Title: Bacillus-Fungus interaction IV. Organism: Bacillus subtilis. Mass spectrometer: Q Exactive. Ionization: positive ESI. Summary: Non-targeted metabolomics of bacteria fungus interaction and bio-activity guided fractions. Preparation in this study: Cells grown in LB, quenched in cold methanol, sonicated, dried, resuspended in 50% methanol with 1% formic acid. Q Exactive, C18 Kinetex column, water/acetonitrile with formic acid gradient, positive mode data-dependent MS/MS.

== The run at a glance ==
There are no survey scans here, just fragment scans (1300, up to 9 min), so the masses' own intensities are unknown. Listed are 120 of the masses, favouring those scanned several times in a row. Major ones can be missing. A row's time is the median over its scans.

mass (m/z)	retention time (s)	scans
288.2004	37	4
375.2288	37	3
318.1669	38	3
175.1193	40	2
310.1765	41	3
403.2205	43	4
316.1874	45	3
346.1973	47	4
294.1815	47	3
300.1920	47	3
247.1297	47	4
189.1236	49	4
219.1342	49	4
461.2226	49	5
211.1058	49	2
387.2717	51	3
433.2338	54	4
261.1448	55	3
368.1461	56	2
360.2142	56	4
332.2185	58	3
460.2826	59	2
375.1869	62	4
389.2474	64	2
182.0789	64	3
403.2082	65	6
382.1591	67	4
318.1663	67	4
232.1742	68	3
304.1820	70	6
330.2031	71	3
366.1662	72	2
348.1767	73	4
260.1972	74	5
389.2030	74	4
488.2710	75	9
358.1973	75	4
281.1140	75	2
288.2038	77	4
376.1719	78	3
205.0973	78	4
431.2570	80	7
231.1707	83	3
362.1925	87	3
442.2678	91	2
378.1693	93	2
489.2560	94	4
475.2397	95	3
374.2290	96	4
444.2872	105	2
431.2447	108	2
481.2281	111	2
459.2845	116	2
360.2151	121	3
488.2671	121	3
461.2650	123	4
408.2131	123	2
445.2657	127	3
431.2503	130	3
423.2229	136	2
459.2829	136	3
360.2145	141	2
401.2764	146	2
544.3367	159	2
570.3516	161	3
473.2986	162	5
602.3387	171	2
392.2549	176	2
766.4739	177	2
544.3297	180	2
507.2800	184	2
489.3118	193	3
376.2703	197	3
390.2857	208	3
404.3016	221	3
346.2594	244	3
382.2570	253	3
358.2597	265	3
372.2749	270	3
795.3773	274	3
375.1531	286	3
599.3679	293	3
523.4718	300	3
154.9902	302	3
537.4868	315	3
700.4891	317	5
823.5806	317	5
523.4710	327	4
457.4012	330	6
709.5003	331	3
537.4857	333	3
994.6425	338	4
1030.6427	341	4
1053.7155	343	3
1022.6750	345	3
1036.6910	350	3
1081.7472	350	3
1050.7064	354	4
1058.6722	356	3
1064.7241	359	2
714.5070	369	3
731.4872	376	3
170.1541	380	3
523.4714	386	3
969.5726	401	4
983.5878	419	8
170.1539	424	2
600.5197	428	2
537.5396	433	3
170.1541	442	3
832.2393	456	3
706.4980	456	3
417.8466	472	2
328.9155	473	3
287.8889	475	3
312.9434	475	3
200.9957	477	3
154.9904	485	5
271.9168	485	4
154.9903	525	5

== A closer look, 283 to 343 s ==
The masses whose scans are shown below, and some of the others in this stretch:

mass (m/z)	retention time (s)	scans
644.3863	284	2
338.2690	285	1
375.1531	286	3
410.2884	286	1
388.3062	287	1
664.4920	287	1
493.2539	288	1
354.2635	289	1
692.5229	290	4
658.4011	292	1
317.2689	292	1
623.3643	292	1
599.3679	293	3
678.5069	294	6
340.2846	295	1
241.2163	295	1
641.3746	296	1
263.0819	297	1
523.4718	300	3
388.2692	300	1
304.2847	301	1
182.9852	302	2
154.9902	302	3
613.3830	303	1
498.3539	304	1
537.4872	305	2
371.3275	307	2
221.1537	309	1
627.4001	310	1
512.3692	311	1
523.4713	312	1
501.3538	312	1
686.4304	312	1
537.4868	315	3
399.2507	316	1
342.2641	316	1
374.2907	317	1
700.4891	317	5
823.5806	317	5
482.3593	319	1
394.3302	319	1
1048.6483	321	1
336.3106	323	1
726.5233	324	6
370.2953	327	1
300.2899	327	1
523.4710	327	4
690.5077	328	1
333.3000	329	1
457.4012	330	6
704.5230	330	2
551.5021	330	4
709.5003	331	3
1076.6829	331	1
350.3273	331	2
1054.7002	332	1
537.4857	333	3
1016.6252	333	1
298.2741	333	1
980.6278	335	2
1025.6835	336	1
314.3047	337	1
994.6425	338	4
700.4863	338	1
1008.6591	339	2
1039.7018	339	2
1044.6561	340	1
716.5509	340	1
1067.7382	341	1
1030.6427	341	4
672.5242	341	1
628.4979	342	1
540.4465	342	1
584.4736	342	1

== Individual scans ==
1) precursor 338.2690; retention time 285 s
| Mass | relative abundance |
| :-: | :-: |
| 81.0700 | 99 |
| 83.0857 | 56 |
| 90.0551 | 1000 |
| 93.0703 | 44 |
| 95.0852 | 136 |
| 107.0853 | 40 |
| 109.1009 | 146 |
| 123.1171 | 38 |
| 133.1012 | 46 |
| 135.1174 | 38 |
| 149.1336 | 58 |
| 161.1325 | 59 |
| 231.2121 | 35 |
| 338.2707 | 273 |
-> Ion formula C20H36NO3+; adduct and structure open. Estimated probability 0.99. Likely class: Carboxylic acids and derivatives.
Annotated peaks:
- 338.2707 = precursor
- 161.1325 = C12H17+
- 149.1336 = C11H17+
- 133.1012 = C10H13+
- 109.1009 = C8H13+
- 107.0853 = C8H11+
- 95.0852 = C7H11+
- 93.0703 = C7H9+
- 90.0551 = C3H8NO2+
- 83.0857 = C6H11+
- 81.0700 = C6H9+

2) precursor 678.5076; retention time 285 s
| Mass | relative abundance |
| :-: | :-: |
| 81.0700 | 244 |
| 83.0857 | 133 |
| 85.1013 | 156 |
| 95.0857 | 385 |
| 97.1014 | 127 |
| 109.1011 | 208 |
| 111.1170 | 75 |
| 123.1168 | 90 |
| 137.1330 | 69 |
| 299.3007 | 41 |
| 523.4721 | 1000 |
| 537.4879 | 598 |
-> Fragments are those of a phosphatidylethanolamine. Mass fits PE 31:0, C36H72NO8P, as [M+H]+.
Annotated peaks:
- 537.4879 = C34H65O4+
- 523.4721 = C33H63O4+
- 137.1330 = C10H17+
- 123.1168 = C9H15+
- 111.1170 = C8H15+
- 109.1011 = C8H13+
- 97.1014 = C7H13+
- 95.0857 = C7H11+
- 85.1013 = C6H13+
- 83.0857 = C6H11+
- 81.0700 = C6H9+

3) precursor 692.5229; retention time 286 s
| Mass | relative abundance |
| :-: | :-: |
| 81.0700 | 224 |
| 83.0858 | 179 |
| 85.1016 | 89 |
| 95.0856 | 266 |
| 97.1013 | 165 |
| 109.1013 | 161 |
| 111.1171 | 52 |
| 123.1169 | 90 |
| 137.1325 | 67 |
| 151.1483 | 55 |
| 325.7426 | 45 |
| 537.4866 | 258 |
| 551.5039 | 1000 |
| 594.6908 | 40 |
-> Level 3: PE 32:0 | C37H74NO8P | [M+H]+.
Annotated peaks:
- 551.5039 = C35H67O4+
- 537.4866 = C34H65O4+
- 151.1483 = C11H19+
- 137.1325 = C10H17+
- 123.1169 = C9H15+
- 111.1171 = C8H15+
- 109.1013 = C8H13+
- 97.1013 = C7H13+
- 95.0856 = C7H11+
- 85.1016 = C6H13+
- 83.0858 = C6H11+
- 81.0700 = C6H9+

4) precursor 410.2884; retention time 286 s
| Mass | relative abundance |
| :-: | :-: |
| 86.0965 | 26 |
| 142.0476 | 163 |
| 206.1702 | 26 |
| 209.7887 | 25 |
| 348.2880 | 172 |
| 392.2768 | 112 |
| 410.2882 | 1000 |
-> Ion C21H41NNaO5+, likely [M+Na]+ of C21H41NO5; structure open. Estimated probability 0.98. Likely class: Carboxylic acids and derivatives.
Candidates for C21H41NO5 [M+Na]+, with the chance of each:
- CCCCCCCCCCCCCCC(O)CC(=O)NC(C(=O)O)C(C)O (in silico) (0.15)
- something else (0.85)
Annotated peaks:
- 410.2882 = precursor
- 392.2768 = C21H39NNaO4+
- 348.2880 = C20H39NNaO2+
- 142.0476 = C4H9NNaO3+
- 86.0965 = C5H12N+

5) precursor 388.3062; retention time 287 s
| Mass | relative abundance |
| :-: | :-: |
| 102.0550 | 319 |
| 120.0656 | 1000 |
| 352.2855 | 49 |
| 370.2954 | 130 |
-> Appears at about the same time as scan 4, and the two masses fit one molecule, C21H41NO5, as [M+Na]+ there and [M+H]+ here. The ion is then C21H42NO5+.
Annotated peaks:
- 370.2954 = C21H40NO4+
- 352.2855 = C21H38NO3+
- 120.0656 = C4H10NO3+
- 102.0550 = C4H8NO2+

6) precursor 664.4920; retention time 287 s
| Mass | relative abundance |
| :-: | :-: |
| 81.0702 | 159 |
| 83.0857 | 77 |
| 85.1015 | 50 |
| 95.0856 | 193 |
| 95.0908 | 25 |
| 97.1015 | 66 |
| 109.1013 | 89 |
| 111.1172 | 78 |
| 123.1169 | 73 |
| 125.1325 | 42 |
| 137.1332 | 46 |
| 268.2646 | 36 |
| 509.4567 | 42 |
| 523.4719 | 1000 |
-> [M+H]+ of PE 30:0, C35H70NO8P (rule-based lipid annotation). Sum composition; the individual chains are not resolved.
Annotated peaks:
- 523.4719 = C33H63O4+
- 509.4567 = C32H61O4+
- 137.1332 = C10H17+
- 125.1325 = C9H17+
- 123.1169 = C9H15+
- 111.1172 = C8H15+
- 109.1013 = C8H13+
- 97.1015 = C7H13+
- 95.0856 = C7H11+
- 85.1015 = C6H13+
- 83.0857 = C6H11+
- 81.0702 = C6H9+

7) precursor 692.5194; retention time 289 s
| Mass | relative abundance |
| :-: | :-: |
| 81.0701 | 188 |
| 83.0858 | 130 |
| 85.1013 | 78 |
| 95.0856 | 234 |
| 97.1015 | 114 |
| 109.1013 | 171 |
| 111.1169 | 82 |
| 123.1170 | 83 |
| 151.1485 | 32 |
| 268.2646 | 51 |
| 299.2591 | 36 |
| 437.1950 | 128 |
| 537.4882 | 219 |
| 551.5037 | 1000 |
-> Lipid: PE 32:0 (C37H74NO8P, [M+H]+). Sum composition; the individual chains are not resolved.
Annotated peaks:
- 551.5037 = C35H67O4+
- 537.4882 = C34H65O4+
- 268.2646 = C17H34NO+
- 123.1170 = C9H15+
- 111.1169 = C8H15+
- 109.1013 = C8H13+
- 97.1015 = C7H13+
- 95.0856 = C7H11+
- 85.1013 = C6H13+
- 83.0858 = C6H11+
- 81.0701 = C6H9+

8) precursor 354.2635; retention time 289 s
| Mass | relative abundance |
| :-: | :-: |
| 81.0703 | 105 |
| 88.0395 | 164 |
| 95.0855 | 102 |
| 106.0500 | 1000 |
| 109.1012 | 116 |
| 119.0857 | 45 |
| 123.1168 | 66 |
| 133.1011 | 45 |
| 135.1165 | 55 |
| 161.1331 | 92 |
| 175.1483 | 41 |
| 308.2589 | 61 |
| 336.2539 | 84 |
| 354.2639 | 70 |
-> Level 3: related to FA 19:2 amide of serine, with -C2H4 (-28.0313 Da). Ion C20H36NO4+, neutral C20H35NO4. Most simply C2H4 fewer (chain two carbons shorter), position undetermined. The link is tentative.
Annotated peaks:
- 354.2639 = precursor
- 336.2539 = C20H34NO3+
- 175.1483 = C13H19+
- 161.1331 = C12H17+
- 135.1165 = C10H15+
- 133.1011 = C10H13+
- 123.1168 = C9H15+
- 119.0857 = C9H11+
- 109.1012 = C8H13+
- 106.0500 = C3H8NO3+
- 95.0855 = C7H11+
- 88.0395 = C3H6NO2+
- 81.0703 = C6H9+

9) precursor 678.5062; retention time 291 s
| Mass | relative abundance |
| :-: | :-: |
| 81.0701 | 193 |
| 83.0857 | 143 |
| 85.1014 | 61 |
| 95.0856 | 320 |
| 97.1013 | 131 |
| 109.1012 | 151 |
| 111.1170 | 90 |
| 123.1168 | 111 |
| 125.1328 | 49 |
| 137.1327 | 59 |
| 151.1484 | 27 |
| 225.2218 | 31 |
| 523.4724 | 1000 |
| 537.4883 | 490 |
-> phosphatidylethanolamine; PE 31:0; C36H72NO8P; [M+H]+. Sum composition; the individual chains are not resolved.
Annotated peaks:
- 537.4883 = C34H65O4+
- 523.4724 = C33H63O4+
- 137.1327 = C10H17+
- 125.1328 = C9H17+
- 123.1168 = C9H15+
- 111.1170 = C8H15+
- 109.1012 = C8H13+
- 97.1013 = C7H13+
- 95.0856 = C7H11+
- 85.1014 = C6H13+
- 83.0857 = C6H11+
- 81.0701 = C6H9+

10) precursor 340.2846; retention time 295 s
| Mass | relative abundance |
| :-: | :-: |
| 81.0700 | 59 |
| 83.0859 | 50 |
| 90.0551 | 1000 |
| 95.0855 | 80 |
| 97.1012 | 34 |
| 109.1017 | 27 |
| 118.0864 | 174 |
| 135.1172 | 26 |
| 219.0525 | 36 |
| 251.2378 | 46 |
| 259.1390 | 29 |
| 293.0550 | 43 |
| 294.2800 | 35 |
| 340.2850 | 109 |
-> A weak lead: FA 17:1 amide of alanine, C20H37NO3, [M+H]+. Estimated probability 0.64.
Annotated peaks:
- 340.2850 = precursor
- 251.2378 = C17H31O+
- 118.0864 = C5H12NO2+
- 95.0855 = C7H11+
- 90.0551 = C3H8NO2+
- 83.0859 = C6H11+
- 81.0700 = C6H9+

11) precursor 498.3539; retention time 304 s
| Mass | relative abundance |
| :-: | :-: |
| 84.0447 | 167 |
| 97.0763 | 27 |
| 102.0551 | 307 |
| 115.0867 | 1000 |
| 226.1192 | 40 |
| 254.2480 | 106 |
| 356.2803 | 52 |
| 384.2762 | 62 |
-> Ion C26H48N3O6+, likely [M+H]+ of C26H47N3O6; structure open. Estimated probability 0.80.
Annotated peaks:
- 384.2762 = C21H38NO5+
- 356.2803 = C20H38NO4+
- 254.2480 = C16H32NO+
- 115.0867 = C5H11N2O+
- 102.0551 = C4H8NO2+
- 84.0447 = C4H6NO+

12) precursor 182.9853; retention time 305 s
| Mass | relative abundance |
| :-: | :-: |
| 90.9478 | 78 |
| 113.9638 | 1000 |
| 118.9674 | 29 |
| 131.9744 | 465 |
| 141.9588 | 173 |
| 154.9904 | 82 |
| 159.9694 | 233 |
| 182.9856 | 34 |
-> Likely inorganic or metal-containing ion. Estimated probability 0.80.

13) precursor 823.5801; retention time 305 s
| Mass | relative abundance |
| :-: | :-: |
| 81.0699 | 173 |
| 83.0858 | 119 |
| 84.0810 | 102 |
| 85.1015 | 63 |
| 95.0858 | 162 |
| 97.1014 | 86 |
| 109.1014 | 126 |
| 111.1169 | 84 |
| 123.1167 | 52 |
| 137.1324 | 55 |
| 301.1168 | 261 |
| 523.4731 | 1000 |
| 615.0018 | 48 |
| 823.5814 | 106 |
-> [M+H]+ of C42H83N2O11P; a weak lead is CCCCCCCCCCCCCCC(=O)OCC(COP(=O)(O)OCC(O)COC(=O)C(N)CCCCN)OC(=O)CCCCCCCCCCCCCC or something close to it. Estimated probability 0.52. Likely class: Glycerophospholipids.
Candidates for C42H83N2O11P [M+H]+, with the chance of each:
- CCCCCCCCCCCCCCC(=O)OCC(COP(=O)(O)OCC(O)COC(=O)C(N)CCCCN)OC(=O)CCCCCCCCCCCCCC (0.32)
- CC(C)CCCCCCCCCCCC(=O)OCC(COP(=O)(O)OCC(O)COC(=O)C(N)CCCCN)OC(=O)CCCCCCCCCCCC(C)C (in silico) (0.06)
- something else (0.62)
Annotated peaks:
- 823.5814 = precursor
- 301.1168 = C9H22N2O7P+
- 137.1324 = C10H17+
- 123.1167 = C9H15+
- 111.1169 = C8H15+
- 109.1014 = C8H13+
- 97.1014 = C7H13+
- 95.0858 = C7H11+
- 85.1015 = C6H13+
- 84.0810 = C5H10N+
- 83.0858 = C6H11+
- 81.0699 = C6H9+

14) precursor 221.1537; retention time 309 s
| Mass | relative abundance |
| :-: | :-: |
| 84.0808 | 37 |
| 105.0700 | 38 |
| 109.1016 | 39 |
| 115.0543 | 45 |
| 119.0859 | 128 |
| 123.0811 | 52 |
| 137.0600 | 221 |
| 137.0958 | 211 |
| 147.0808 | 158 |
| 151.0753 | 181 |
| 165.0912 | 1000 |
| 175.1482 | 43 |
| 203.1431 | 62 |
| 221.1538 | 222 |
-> Ion formula C14H21O2+; adduct and structure open. Estimated probability 1.00.
Annotated peaks:
- 221.1538 = precursor
- 203.1431 = C14H19O+
- 175.1482 = C13H19+
- 165.0912 = C10H13O2+
- 151.0753 = C9H11O2+
- 147.0808 = C10H11O+
- 137.0958 = C9H13O+
- 137.0600 = C8H9O2+
- 123.0811 = C8H11O+
- 119.0859 = C9H11+
- 115.0543 = C9H7+

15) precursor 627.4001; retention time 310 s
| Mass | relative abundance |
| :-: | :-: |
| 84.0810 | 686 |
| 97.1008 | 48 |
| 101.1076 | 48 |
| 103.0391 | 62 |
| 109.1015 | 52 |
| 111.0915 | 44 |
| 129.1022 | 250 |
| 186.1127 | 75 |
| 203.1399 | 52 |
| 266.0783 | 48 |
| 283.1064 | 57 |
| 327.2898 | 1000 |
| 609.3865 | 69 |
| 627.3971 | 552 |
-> Formula candidates: C36H55N2O7+ 0.50; C29H60N2O10P+ 0.29; C34H56N2NaO7+ 0.16. The first would be C36H54N2O7 as [M+H]+. Assuming C36H55N2O7+: peaks explained: 327.2898 C20H39O3+, 203.1399 C9H19N2O3+, 186.1127 C9H16NO3+, 129.1022 C6H13N2O+, 111.0915 C6H11N2+, 109.1015 C8H13+, 103.0391 C4H7O3+, 101.1076 C5H13N2+, 97.1008 C7H13+, 84.0810 C5H10N+.

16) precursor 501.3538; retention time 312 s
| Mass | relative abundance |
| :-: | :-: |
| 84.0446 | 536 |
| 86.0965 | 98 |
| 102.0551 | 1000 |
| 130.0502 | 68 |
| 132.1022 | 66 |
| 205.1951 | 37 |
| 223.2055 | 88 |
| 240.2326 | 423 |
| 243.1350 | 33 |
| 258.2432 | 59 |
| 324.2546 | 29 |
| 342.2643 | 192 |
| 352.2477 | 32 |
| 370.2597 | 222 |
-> Ion C26H49N2O7+, likely [M+H]+ of C26H48N2O7; structure open. Estimated probability 1.00. Likely class: Carboxylic acids and derivatives.
Annotated peaks:
- 370.2597 = C20H36NO5+
- 342.2643 = C19H36NO4+
- 258.2432 = C15H32NO2+
- 240.2326 = C15H30NO+
- 223.2055 = C15H27O+
- 132.1022 = C6H14NO2+
- 130.0502 = C5H8NO3+
- 102.0551 = C4H8NO2+
- 86.0965 = C5H12N+
- 84.0446 = C4H6NO+

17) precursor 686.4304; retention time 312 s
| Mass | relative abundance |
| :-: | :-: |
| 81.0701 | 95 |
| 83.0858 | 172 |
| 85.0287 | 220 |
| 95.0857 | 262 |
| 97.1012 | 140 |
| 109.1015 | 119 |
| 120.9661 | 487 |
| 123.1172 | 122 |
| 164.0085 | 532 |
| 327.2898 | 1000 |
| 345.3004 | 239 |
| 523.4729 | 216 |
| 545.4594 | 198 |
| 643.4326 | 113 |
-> Tentative composition C32H64NO14+.
Annotated peaks:
- 345.3004 = C20H41O4+
- 327.2898 = C20H39O3+
- 123.1172 = C9H15+
- 109.1015 = C8H13+
- 97.1012 = C7H13+
- 95.0857 = C7H11+
- 85.0287 = C4H5O2+
- 83.0858 = C6H11+
- 81.0701 = C6H9+

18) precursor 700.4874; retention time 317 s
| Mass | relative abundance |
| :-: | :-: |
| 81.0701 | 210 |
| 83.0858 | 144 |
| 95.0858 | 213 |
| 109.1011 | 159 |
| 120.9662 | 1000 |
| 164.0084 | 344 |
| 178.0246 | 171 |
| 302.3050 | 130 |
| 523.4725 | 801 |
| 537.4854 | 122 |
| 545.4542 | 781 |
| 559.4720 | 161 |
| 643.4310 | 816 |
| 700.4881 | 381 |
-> Ion formula C36H72NNaO8P+; adduct and structure open. Estimated probability 0.97. Likely class: Glycerophospholipids.
Annotated peaks:
- 700.4881 = precursor
- 643.4310 = C33H65NaO8P+
- 559.4720 = C34H64NaO4+
- 302.3050 = C18H40NO2+
- 178.0246 = C3H10NNaO4P+
- 164.0084 = C2H8NNaO4P+
- 109.1011 = C8H13+
- 95.0858 = C7H11+
- 83.0858 = C6H11+
- 81.0701 = C6H9+

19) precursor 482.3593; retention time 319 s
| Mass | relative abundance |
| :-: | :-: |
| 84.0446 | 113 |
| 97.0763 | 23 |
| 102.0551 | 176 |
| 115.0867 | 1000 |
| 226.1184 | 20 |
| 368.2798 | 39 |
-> Ion C26H48N3O5+, likely [M+H]+ of C26H47N3O5; structure open. Estimated probability 0.81. Likely class: Carboxylic acids and derivatives.
Candidates for C26H47N3O5 [M+H]+, with the chance of each:
- CCCCCCCCCCCCCCCC(=O)NC(CCC(=O)O)C(=O)NC1CCCNC1=O (in silico) (0.13)
- something else (0.87)
Annotated peaks:
- 115.0867 = C5H11N2O+
- 102.0551 = C4H8NO2+
- 84.0446 = C4H6NO+

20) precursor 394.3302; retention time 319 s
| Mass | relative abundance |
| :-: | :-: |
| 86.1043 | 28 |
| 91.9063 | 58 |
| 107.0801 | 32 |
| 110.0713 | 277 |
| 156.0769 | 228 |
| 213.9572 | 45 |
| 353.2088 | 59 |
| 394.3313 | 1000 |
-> Ion formula C22H45NNaO3+; adduct and structure open. This ion alone may not settle the call.

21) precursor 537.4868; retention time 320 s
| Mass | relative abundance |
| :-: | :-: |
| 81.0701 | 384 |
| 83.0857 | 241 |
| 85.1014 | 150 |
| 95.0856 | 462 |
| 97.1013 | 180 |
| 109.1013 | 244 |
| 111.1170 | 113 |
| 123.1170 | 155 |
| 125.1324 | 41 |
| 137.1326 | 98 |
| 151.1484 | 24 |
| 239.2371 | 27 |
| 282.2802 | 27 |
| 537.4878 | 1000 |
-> Formula candidates: C34H65O4+ 0.73. Assuming C34H65O4+: assigned ions: 239.2371 C16H31O+, 151.1484 C11H19+, 137.1326 C10H17+, 125.1324 C9H17+, 123.1170 C9H15+, 111.1170 C8H15+, 109.1013 C8H13+, 97.1013 C7H13+, 95.0856 C7H11+, 85.1014 C6H13+, 83.0857 C6H11+, 81.0701 C6H9+.

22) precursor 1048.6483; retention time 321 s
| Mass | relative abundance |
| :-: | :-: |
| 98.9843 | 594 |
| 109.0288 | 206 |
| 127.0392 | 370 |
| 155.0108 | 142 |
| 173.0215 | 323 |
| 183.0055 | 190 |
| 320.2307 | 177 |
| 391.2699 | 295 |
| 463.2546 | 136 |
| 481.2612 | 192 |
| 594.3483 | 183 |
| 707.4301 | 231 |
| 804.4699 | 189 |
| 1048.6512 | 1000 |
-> Ion C51H91N7NaO14+, likely [M+Na]+ of C51H91N7O14; structure open. A better scan would help confirm this. Estimated probability 0.89.
Candidates for C51H91N7O14 [M+Na]+, with the chance of each:
- CC(C)CCCCCCCC(O)CC(=O)NC(CCC(=O)O)C(=O)NC(CC(C)C)C(=O)NC(CC(C)C)C(=O)NC(C(=O)NC(CC(=O)O)C(=O)NC(CC(C)C)C(=O)NC(CC(C)C)C(=O)O)C(C)C (0.43)
- something else (0.57)
Annotated peaks:
- 1048.6512 = precursor
- 127.0392 = C6H7O3+
- 109.0288 = C6H5O2+

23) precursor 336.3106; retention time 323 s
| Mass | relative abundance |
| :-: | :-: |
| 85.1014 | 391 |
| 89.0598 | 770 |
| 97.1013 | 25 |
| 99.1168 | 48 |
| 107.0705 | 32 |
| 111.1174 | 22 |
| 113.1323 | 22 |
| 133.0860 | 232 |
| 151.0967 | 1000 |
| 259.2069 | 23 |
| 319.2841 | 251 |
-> [M+NH4]+ of C18H38O4; probably Triethylene Glycol Monododecyl Ether, CCCCCCCCCCCCOCCOCCOCCO or a near isomer. Estimated probability 0.72. Likely class: Organooxygen compounds.
Annotated peaks:
- 319.2841 = C18H39O4+
- 151.0967 = C6H15O4+
- 99.1168 = C7H15+
- 85.1014 = C6H13+

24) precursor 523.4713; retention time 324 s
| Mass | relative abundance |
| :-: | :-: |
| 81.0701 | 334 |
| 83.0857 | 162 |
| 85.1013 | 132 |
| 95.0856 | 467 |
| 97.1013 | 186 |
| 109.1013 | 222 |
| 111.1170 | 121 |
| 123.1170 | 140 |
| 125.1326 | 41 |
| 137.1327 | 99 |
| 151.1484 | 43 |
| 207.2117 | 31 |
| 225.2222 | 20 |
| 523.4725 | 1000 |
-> Tentative composition C33H63O4+. Estimated probability 0.66.
Annotated peaks:
- 523.4725 = precursor
- 225.2222 = C15H29O+
- 207.2117 = C15H27+
- 151.1484 = C11H19+
- 137.1327 = C10H17+
- 125.1326 = C9H17+
- 123.1170 = C9H15+
- 111.1170 = C8H15+
- 109.1013 = C8H13+
- 97.1013 = C7H13+
- 95.0856 = C7H11+
- 85.1013 = C6H13+
- 83.0857 = C6H11+
- 81.0701 = C6H9+

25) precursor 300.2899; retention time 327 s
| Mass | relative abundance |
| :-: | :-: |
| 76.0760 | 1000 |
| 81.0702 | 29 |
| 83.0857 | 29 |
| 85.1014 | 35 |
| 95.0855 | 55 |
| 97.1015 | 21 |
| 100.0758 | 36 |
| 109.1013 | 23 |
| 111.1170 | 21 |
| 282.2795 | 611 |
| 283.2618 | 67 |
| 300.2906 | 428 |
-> [M+H]+ of C18H37NO2; a weak lead is N-(2-hydroxypropyl)pentadecanamide, CCCCCCCCCCCCCCC(=O)NCC(C)O or something close to it. Estimated probability 0.66. Likely class: Fatty Acyls.
Annotated peaks:
- 300.2906 = precursor
- 282.2795 = C18H36NO+
- 95.0855 = C7H11+
- 76.0760 = C3H10NO+

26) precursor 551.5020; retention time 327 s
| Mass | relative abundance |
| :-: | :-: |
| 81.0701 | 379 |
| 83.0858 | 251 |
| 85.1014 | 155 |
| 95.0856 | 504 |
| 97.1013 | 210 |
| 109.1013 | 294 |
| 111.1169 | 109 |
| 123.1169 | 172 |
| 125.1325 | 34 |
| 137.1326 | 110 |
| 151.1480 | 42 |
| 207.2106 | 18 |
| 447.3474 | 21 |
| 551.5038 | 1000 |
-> Tentative composition C35H67O4+. Estimated probability 0.70. Likely class: Glycerolipids.
Annotated peaks:
- 551.5038 = precursor
- 151.1480 = C11H19+
- 137.1326 = C10H17+
- 125.1325 = C9H17+
- 123.1169 = C9H15+
- 111.1169 = C8H15+
- 109.1013 = C8H13+
- 97.1013 = C7H13+
- 95.0856 = C7H11+
- 85.1014 = C6H13+
- 83.0858 = C6H11+
- 81.0701 = C6H9+

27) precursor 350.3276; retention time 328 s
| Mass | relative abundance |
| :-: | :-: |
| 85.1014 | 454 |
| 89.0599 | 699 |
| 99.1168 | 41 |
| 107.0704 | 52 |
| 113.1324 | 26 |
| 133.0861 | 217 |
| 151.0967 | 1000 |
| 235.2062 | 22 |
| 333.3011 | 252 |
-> [M+NH4]+ of C19H40O4; a weak lead is 2-[2-(2-tridecoxyethoxy)ethoxy]ethanol, CCCCCCCCCCCCCOCCOCCOCCO or something close to it. Estimated probability 0.57. Likely class: Organooxygen compounds.
Annotated peaks:
- 333.3011 = C19H41O4+
- 151.0967 = C6H15O4+
- 107.0704 = C4H11O3+
- 99.1168 = C7H15+
- 85.1014 = C6H13+

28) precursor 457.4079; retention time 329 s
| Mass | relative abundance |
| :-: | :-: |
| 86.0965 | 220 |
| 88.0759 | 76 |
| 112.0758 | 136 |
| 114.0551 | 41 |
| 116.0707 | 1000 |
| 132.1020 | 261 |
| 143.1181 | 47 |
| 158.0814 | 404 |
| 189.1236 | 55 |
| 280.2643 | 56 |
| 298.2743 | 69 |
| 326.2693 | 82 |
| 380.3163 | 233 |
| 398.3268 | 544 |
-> Low-mass fragments fit 158.0814 C7H12NO3+, 116.0707 C5H10NO2+, 88.0759 C4H10NO+, 86.0965 C5H12N+. Commonly read as 86.0965 (leucine or isoleucine immonium), though other structures fit.

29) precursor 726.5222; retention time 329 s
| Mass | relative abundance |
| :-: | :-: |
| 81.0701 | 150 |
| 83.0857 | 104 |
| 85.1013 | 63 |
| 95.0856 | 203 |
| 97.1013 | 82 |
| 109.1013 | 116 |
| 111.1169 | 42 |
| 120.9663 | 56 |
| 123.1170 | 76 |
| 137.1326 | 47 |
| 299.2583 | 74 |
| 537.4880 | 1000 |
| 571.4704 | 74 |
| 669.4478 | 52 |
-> Low-mass fragments fit 123.1170 C9H15+, 109.1013 C8H13+, 97.1013 C7H13+, 95.0856 C7H11+, 85.1013 C6H13+, 83.0857 C6H11+, 81.0701 C6H9+.

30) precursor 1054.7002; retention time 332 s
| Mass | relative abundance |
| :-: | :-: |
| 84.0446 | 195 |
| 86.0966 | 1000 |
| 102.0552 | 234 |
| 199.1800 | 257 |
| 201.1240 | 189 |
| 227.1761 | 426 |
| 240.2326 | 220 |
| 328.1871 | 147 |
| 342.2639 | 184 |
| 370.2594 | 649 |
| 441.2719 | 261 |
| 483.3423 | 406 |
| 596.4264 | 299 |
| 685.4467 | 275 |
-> Ion formula C53H96N7O14+; adduct and structure open. Estimated probability 0.95. Likely class: Carboxylic acids and derivatives.
Annotated peaks:
- 240.2326 = C15H30NO+
- 227.1761 = C12H23N2O2+
- 201.1240 = C9H17N2O3+
- 199.1800 = C11H23N2O+
- 102.0552 = C4H8NO2+
- 86.0966 = C5H12N+
- 84.0446 = C4H6NO+

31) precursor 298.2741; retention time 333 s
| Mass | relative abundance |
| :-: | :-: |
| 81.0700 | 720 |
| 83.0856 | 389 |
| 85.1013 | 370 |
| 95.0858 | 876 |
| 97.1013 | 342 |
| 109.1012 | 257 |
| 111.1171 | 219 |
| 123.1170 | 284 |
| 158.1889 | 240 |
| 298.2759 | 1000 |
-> Ion formula C18H36NO2+; adduct and structure open. Estimated probability 0.99.
Candidates for C18H35NO2 [M+H]+, with the chance of each:
- N-(2-oxoethyl)hexadecanamide, CCCCCCCCCCCCCCCC(=O)NCC=O (0.22)
- something else (0.78)
Annotated peaks:
- 298.2759 = precursor
- 123.1170 = C9H15+
- 111.1171 = C8H15+
- 109.1012 = C8H13+
- 97.1013 = C7H13+
- 95.0858 = C7H11+
- 85.1013 = C6H13+
- 83.0856 = C6H11+
- 81.0700 = C6H9+

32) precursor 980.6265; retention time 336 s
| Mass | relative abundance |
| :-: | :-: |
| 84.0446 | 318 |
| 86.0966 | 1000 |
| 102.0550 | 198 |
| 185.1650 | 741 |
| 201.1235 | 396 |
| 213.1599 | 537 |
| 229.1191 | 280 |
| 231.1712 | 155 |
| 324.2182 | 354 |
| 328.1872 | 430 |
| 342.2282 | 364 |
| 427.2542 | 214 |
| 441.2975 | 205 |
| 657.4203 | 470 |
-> [M+H]+ of C49H85N7O13; a weak lead is CC(C)CCCCCCC1CC(=O)NC(CCC(=O)O)C(=O)NC(CC(C)C)C(=O)NC(CC(C)C)C(=O)NC(C(C)C)C(=O)NC(CC(=O)O)C(=O)NC(CC(C)C)C(=O)NC(C(C)C)C(=O)O1 or something close to it. Estimated probability 0.52. Likely class: Peptidomimetics.
Annotated peaks:
- 231.1712 = C11H23N2O3+
- 213.1599 = C11H21N2O2+
- 201.1235 = C9H17N2O3+
- 185.1650 = C10H21N2O+
- 102.0550 = C4H8NO2+
- 86.0966 = C5H12N+
- 84.0446 = C4H6NO+

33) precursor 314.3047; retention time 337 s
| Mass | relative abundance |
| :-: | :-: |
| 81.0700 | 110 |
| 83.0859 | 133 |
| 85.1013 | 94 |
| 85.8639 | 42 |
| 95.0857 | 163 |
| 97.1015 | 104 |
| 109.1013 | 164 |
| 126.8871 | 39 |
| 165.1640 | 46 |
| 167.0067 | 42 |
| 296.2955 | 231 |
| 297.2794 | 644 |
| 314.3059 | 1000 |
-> Neutral formula C19H39NO2 ([M+H]+); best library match Heptadecanoyl Ethanolamide, SMILES C(CO)NC(=O)CCCCCCCCCCCCCCCC. Lipid shorthand: NAE 17:0. Branching and double-bond position are not determined by this spectrum.
Annotated peaks:
- 314.3059 = precursor
- 297.2794 = C19H37O2+
- 296.2955 = C19H38NO+
- 109.1013 = C8H13+
- 97.1015 = C7H13+
- 95.0857 = C7H11+
- 85.1013 = C6H13+
- 83.0859 = C6H11+
- 81.0700 = C6H9+

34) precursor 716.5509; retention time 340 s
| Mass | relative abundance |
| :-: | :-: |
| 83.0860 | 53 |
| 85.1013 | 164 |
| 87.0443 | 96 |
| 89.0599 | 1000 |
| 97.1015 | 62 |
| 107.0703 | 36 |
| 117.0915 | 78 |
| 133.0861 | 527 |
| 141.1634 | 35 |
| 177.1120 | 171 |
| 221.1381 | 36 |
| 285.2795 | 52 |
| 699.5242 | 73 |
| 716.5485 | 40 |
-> [M+NH4]+ of C36H74O12; a weak lead is CCCCCCCCCCCCCCOCCOCCOCCOCCOCCOCCOCCOCCOCCOCCOCCO or something close to it. Estimated probability 0.69. Likely class: Organooxygen compounds.
Annotated peaks:
- 716.5485 = precursor
- 699.5242 = C36H75O12+
- 285.2795 = C18H37O2+
- 177.1120 = C8H17O4+
- 133.0861 = C6H13O3+
- 117.0915 = C6H13O2+
- 97.1015 = C7H13+
- 89.0599 = C4H9O2+
- 87.0443 = C4H7O2+
- 85.1013 = C6H13+
- 83.0860 = C6H11+

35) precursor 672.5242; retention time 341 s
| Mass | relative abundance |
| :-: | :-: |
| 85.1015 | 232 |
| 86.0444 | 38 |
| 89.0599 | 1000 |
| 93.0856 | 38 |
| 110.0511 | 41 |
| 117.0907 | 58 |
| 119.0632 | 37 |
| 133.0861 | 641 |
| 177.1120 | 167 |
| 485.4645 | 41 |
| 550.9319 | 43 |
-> [M+NH4]+ of C34H70O11; a weak lead is CCCCCCCCCCCCCCOCCOCCOCCOCCOCCOCCOCCOCCOCCOCCO or something close to it. Estimated probability 0.56. Likely class: Organooxygen compounds.
Annotated peaks:
- 177.1120 = C8H17O4+
- 133.0861 = C6H13O3+
- 117.0907 = C6H13O2+
- 89.0599 = C4H9O2+
- 85.1015 = C6H13+

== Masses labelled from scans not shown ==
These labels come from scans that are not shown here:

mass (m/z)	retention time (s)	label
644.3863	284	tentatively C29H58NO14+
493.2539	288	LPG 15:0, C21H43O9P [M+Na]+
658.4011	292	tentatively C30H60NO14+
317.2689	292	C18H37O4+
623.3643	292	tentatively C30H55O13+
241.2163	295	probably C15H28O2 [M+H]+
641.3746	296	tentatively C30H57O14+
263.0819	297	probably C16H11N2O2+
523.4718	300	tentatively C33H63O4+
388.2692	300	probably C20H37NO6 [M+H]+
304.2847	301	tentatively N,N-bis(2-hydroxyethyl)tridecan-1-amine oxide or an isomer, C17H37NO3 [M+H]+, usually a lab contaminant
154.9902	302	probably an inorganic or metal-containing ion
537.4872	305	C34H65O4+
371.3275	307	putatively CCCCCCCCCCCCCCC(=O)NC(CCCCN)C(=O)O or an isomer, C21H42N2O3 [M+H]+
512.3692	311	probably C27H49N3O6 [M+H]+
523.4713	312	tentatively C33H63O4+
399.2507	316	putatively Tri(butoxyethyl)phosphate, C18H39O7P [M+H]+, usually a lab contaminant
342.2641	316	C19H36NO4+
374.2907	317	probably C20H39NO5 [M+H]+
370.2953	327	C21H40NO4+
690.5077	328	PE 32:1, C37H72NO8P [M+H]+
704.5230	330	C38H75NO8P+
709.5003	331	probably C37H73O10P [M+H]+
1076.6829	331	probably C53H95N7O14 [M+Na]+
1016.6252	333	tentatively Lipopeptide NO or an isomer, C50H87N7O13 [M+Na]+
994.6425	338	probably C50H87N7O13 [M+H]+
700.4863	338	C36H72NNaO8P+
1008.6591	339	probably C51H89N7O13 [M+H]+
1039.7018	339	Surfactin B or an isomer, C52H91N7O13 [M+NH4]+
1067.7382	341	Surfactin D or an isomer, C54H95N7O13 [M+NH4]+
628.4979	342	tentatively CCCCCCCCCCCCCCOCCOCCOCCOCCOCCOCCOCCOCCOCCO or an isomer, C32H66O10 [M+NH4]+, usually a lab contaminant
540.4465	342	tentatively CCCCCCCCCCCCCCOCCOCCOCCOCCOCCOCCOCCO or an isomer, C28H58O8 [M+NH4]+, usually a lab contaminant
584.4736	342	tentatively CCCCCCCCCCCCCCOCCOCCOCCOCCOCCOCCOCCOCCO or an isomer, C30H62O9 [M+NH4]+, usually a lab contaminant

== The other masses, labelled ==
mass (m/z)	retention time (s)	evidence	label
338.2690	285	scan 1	C20H36NO3+
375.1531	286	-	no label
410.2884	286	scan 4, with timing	probably [M+Na]+ of the molecule that gives 388.3062 (C21H41NO5)
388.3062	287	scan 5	probably C21H41NO5 [M+H]+
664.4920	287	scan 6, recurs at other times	PE 30:0, C35H70NO8P [M+H]+ (perhaps background, or a peak's tail)
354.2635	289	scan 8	C20H36NO4+
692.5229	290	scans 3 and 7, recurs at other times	PE 32:0, C37H74NO8P [M+H]+ (perhaps background, or a peak's tail)
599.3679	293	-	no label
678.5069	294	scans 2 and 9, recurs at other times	PE 31:0, C36H72NO8P [M+H]+ (perhaps background, or a peak's tail)
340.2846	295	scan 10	tentatively FA 17:1 amide of alanine, C20H37NO3 [M+H]+
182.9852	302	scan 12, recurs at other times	probably an inorganic or metal-containing ion (perhaps background, or a peak's tail)
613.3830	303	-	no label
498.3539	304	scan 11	probably C26H47N3O6 [M+H]+
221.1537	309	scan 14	C14H21O2+
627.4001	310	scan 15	no label
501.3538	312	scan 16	probably C26H48N2O7 [M+H]+
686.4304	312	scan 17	tentatively C32H64NO14+
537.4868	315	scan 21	no label
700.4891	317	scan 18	C36H72NNaO8P+
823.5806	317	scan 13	tentatively CCCCCCCCCCCCCCC(=O)OCC(COP(=O)(O)OCC(O)COC(=O)C(N)CCCCN)OC(=O)CCCCCCCCCCCCCC or an isomer, C42H83N2O11P [M+H]+
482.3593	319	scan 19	probably C26H47N3O5 [M+H]+
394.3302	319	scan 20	probably C22H45NNaO3+
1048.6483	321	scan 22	probably C51H91N7O14 [M+Na]+
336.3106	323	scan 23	likely Triethylene Glycol Monododecyl Ether or an isomer, C18H38O4 [M+NH4]+, usually a lab contaminant
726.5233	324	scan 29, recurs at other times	no label (perhaps background, or a peak's tail)
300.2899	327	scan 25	tentatively N-(2-hydroxypropyl)pentadecanamide or an isomer, C18H37NO2 [M+H]+
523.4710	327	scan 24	tentatively C33H63O4+
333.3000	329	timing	probably [M+H]+ of the molecule that gives 350.3273 (tentatively 2-[2-(2-tridecoxyethoxy)ethoxy]ethanol or an isomer), usually a lab contaminant
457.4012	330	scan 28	no label
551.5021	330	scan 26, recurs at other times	tentatively C35H67O4+ (perhaps background, or a peak's tail)
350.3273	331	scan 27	tentatively 2-[2-(2-tridecoxyethoxy)ethoxy]ethanol or an isomer, C19H40O4 [M+NH4]+, usually a lab contaminant
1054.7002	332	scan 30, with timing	probably [M+H]+ of the molecule that gives 1076.6829 (C53H95N7O14)
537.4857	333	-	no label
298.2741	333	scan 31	C18H36NO2+
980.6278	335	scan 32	tentatively CC(C)CCCCCCC1CC(=O)NC(CCC(=O)O)C(=O)NC(CC(C)C)C(=O)NC(CC(C)C)C(=O)NC(C(C)C)C(=O)NC(CC(=O)O)C(=O)NC(CC(C)C)C(=O)NC(C(C)C)C(=O)O1 or an isomer, C49H85N7O13 [M+H]+
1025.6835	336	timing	probably [M+NH4]+ of the molecule that gives 1008.6591 (C51H89N7O13)
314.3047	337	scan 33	putatively Heptadecanoyl Ethanolamide or an isomer, C19H39NO2 [M+H]+
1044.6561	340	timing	probably [M+Na]+ of the molecule that gives 1039.7018 (Surfactin B or an isomer)
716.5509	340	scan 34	tentatively CCCCCCCCCCCCCCOCCOCCOCCOCCOCCOCCOCCOCCOCCOCCOCCO or an isomer, C36H74O12 [M+NH4]+, usually a lab contaminant
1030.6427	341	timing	probably [M+Na]+ of the molecule that gives 1008.6591 (C51H89N7O13)
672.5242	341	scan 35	tentatively CCCCCCCCCCCCCCOCCOCCOCCOCCOCCOCCOCCOCCOCCOCCO or an isomer, C34H70O11 [M+NH4]+, usually a lab contaminant

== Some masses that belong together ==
- At 287 s, 2 masses probably come from one molecule, C21H41NO5: 388.3062 [M+H]+ and 410.2884 [M+Na]+.
- At 331 s, 2 masses probably come from one molecule, C53H95N7O14: 1076.6829 [M+Na]+ and 1054.7002 [M+H]+.
- At 331 s, 2 masses probably come from one molecule, tentatively 2-[2-(2-tridecoxyethoxy)ethoxy]ethanol or an isomer (C19H40O4), usually a lab contaminant: 350.3273 [M+NH4]+ and 333.3000 [M+H]+.
- At 339 s, 3 masses probably come from one molecule, C51H89N7O13: 1008.6591 [M+H]+, 1030.6427 [M+Na]+ and 1025.6835 [M+NH4]+.
- At 339 s, 2 masses probably come from one molecule, Surfactin B or an isomer (C52H91N7O13): 1039.7018 [M+NH4]+ and 1044.6561 [M+Na]+.